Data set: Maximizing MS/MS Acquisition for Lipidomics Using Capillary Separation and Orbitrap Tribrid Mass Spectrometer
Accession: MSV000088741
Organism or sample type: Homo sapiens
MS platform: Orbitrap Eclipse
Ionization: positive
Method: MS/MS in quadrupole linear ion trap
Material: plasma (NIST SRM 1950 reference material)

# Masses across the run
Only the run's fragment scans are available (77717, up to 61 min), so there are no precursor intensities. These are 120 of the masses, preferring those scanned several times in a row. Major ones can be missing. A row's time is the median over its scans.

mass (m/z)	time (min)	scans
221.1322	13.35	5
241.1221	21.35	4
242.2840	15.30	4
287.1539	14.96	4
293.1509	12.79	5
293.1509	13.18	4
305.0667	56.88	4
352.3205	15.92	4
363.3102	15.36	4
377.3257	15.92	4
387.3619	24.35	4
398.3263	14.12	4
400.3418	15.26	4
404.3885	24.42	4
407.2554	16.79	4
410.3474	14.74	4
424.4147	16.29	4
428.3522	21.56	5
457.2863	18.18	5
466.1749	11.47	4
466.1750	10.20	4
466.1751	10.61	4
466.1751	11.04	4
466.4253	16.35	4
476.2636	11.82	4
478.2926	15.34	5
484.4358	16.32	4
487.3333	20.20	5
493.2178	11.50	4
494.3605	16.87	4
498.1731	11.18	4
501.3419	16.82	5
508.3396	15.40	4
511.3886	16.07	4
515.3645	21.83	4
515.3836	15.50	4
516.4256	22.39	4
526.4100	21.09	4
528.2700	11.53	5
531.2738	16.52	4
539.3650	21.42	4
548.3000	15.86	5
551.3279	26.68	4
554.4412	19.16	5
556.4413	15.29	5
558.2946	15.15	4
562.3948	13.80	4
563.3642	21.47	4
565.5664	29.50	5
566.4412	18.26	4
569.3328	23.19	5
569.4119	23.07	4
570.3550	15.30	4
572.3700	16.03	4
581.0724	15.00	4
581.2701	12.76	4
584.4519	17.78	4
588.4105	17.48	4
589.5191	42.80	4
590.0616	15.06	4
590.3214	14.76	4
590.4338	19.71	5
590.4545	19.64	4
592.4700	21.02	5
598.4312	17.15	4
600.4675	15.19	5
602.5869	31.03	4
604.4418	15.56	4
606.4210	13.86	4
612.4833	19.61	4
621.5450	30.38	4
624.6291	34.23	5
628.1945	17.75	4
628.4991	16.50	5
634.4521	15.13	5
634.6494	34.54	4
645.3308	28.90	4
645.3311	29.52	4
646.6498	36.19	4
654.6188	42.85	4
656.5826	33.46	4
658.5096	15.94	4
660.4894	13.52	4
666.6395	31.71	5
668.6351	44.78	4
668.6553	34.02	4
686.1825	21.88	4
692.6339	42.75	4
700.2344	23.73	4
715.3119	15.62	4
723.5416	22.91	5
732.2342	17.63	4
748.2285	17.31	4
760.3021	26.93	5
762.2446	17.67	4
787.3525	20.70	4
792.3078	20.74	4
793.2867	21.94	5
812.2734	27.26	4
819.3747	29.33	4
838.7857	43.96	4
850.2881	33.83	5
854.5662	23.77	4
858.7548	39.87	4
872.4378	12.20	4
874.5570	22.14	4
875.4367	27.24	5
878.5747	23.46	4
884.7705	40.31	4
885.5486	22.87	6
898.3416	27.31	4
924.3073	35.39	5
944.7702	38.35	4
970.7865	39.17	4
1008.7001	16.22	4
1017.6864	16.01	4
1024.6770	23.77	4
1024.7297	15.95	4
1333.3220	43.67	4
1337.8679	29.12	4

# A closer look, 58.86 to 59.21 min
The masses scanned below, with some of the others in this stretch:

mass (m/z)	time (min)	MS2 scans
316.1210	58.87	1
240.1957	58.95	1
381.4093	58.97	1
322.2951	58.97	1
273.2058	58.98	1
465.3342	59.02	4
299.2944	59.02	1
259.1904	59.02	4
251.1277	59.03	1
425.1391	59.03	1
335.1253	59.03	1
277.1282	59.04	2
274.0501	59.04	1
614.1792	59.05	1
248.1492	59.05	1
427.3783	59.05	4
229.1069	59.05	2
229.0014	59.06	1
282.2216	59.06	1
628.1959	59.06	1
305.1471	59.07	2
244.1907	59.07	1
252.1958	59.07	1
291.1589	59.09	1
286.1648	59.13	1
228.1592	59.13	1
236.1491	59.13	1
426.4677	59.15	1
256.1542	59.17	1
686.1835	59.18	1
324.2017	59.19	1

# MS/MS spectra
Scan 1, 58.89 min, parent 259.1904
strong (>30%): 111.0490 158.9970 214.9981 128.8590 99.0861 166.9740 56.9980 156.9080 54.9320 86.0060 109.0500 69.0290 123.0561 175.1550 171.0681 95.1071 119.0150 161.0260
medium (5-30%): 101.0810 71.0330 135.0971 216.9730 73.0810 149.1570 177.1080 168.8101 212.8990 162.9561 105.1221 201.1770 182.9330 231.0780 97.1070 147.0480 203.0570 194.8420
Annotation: Best ion formula, uncertain: C14H27O4+. Some main peaks are unassigned, so the spectrum may be mixed.

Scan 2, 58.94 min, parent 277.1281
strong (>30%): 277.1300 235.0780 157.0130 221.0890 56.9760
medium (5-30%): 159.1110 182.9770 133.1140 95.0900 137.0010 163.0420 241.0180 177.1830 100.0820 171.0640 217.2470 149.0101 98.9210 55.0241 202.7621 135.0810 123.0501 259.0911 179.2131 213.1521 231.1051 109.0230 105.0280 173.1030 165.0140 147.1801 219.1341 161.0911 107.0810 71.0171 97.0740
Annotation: No formula scored well. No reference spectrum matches.

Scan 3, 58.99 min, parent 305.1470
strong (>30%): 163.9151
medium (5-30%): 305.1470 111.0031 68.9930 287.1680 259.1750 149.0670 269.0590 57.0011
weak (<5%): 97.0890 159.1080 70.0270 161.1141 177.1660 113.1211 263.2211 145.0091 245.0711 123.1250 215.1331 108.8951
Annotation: Best ion formula, uncertain: C14H22N2NaO4+. This ion alone may not settle the call. Some main peaks are unassigned, so the spectrum may be mixed.

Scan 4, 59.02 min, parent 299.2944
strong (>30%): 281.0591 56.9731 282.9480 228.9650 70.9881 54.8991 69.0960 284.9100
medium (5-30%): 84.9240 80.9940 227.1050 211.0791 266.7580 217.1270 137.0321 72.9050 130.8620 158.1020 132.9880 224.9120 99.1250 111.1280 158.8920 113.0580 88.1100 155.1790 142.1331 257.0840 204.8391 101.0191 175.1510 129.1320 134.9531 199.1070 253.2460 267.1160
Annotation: Best ion formula, uncertain: C19H39O2+.

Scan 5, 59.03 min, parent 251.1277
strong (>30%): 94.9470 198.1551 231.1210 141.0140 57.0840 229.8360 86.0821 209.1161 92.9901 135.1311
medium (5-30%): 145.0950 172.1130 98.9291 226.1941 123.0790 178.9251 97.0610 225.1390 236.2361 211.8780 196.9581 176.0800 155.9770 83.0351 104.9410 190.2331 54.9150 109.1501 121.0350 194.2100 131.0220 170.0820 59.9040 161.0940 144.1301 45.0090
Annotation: Ion formula C14H19O4+; adduct and structure open. This scan alone may not settle the call. Some main peaks are unassigned, so the spectrum may be mixed.

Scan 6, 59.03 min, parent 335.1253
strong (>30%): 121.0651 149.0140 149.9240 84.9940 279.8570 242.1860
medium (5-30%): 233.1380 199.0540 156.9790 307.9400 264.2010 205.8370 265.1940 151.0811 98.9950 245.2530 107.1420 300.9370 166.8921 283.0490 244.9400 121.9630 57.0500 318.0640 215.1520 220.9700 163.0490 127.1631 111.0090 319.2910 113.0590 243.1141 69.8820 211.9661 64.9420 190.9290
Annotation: No formula scored well. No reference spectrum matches.

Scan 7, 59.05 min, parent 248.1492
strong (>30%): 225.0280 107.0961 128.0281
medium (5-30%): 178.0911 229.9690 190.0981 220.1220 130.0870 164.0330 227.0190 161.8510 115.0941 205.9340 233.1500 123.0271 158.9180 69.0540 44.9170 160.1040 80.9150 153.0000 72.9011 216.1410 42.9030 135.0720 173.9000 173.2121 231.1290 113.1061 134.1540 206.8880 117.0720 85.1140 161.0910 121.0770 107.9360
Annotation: Best ion formula, uncertain: C11H22NO5+. This ion alone may not settle the call. Some main peaks are unassigned, so the spectrum may be mixed.

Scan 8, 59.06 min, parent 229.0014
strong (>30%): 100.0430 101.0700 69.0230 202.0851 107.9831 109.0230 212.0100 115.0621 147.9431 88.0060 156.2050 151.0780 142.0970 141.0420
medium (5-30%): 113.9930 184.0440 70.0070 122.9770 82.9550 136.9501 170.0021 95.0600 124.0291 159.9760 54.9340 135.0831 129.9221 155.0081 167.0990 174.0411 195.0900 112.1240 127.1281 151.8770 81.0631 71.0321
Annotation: No formula scored well. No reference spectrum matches.

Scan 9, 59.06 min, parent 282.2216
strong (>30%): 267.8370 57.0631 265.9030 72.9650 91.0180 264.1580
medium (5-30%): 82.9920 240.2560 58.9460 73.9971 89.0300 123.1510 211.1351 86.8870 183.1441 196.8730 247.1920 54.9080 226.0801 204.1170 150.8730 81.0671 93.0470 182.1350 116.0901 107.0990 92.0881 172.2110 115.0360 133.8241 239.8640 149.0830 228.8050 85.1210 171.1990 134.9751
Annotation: Best ion formula, uncertain: C20H28N+. Some main peaks are unassigned, so the spectrum may be mixed.

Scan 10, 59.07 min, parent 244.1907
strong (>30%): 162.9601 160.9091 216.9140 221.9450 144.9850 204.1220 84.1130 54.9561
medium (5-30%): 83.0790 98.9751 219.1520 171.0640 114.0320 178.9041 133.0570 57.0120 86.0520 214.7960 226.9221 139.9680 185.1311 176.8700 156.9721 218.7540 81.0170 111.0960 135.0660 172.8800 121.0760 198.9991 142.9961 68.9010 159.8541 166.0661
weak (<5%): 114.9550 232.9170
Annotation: Best ion formula, uncertain: C13H26NO3+. Some main peaks are unassigned, so the spectrum may be mixed.

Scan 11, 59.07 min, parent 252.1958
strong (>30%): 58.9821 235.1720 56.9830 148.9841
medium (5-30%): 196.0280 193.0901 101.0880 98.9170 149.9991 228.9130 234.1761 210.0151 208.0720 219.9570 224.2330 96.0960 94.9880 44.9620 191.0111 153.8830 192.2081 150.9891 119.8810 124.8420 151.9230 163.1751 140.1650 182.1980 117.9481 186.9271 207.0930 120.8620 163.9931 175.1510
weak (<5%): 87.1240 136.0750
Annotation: Best ion formula, uncertain: C15H26NO2+. Some main peaks are unassigned, so the spectrum may be mixed.

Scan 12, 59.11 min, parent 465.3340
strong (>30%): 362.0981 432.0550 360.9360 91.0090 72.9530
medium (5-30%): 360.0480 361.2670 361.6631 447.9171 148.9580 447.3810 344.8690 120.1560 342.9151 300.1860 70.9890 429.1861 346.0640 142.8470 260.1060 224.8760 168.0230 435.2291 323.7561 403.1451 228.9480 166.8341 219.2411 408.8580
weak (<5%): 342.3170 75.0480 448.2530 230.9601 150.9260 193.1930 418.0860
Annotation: Best ion formula, uncertain: C26H50KO4+. This ion alone may not settle the call. Some main peaks are unassigned, so the spectrum may be mixed.

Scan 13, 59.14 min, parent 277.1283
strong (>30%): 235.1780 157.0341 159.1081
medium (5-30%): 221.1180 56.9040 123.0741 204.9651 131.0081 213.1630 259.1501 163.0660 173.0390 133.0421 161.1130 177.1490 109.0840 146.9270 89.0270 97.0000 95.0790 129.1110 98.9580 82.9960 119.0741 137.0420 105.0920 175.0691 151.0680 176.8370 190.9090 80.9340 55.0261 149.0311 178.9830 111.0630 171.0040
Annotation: Best ion formula, uncertain: C12H21O7+. Some main peaks are unassigned, so the spectrum may be mixed.

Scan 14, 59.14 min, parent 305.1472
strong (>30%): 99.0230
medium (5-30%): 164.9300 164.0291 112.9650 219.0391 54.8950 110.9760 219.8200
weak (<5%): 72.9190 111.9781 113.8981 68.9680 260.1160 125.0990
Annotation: Best ion formula, uncertain: C14H22N2NaO4+. This ion alone may not settle the call. (p = 0.73)

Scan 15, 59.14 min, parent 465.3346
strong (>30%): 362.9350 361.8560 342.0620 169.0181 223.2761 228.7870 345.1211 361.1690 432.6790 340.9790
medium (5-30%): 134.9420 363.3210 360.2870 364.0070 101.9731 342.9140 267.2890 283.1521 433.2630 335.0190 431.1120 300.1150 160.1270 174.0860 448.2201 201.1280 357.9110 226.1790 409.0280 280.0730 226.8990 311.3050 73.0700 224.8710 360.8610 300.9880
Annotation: Best ion formula, uncertain: C26H50KO4+. This ion alone may not settle the call. Some main peaks are unassigned, so the spectrum may be mixed.

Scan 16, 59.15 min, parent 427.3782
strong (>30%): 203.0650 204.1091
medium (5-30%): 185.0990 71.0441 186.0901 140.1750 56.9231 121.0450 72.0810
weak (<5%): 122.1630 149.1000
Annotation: Ion formula C26H51O4+; adduct and structure open. This scan alone may not settle the call. Some main peaks are unassigned, so the spectrum may be mixed.

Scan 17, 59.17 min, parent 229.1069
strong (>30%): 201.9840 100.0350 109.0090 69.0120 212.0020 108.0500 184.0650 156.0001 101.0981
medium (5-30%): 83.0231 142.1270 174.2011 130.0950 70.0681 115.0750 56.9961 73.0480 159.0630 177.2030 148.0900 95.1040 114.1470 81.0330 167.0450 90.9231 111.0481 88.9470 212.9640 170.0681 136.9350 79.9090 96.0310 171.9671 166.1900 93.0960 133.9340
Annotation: No formula scored well. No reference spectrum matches.

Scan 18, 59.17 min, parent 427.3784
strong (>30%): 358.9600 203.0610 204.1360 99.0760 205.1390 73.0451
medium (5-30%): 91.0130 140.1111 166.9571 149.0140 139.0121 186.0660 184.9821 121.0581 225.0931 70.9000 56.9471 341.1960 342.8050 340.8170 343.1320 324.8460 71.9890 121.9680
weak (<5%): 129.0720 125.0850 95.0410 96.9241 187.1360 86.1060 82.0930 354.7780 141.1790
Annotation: Ion formula C26H51O4+; adduct and structure open. This scan alone may not settle the call. Some main peaks are unassigned, so the spectrum may be mixed.

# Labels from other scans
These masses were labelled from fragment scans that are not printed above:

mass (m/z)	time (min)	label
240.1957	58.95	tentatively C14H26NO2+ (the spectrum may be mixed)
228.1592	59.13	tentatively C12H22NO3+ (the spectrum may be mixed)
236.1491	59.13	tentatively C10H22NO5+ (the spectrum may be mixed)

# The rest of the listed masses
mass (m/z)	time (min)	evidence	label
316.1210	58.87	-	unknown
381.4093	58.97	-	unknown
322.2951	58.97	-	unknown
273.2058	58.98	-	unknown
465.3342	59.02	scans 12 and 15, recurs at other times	tentatively C26H50KO4+ (the spectrum may be mixed) (perhaps background, or a peak's tail)
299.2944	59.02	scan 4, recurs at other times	tentatively C19H39O2+ (perhaps background, or a peak's tail)
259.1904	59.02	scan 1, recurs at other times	tentatively C14H27O4+ (the spectrum may be mixed) (perhaps background, or a peak's tail)
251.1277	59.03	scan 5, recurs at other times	probably C14H19O4+ (the spectrum may be mixed) (perhaps background, or a peak's tail)
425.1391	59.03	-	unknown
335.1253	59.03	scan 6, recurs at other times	unknown (perhaps background, or a peak's tail)
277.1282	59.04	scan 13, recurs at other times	tentatively C12H21O7+ (the spectrum may be mixed) (perhaps background, or a peak's tail)
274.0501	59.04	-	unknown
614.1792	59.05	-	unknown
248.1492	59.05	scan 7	tentatively C11H22NO5+ (the spectrum may be mixed)
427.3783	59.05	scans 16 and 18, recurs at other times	probably C26H51O4+ (the spectrum may be mixed) (perhaps background, or a peak's tail)
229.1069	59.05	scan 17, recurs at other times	unknown (perhaps background, or a peak's tail)
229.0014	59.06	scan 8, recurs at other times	unknown (perhaps background, or a peak's tail)
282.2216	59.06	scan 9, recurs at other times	tentatively C20H28N+ (the spectrum may be mixed) (perhaps background, or a peak's tail)
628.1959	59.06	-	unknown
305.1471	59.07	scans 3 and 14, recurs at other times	tentatively C14H22N2NaO4+ (the spectrum may be mixed) (perhaps background, or a peak's tail)
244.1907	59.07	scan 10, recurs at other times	tentatively C13H26NO3+ (the spectrum may be mixed) (perhaps background, or a peak's tail)
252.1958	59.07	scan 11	tentatively C15H26NO2+ (the spectrum may be mixed)
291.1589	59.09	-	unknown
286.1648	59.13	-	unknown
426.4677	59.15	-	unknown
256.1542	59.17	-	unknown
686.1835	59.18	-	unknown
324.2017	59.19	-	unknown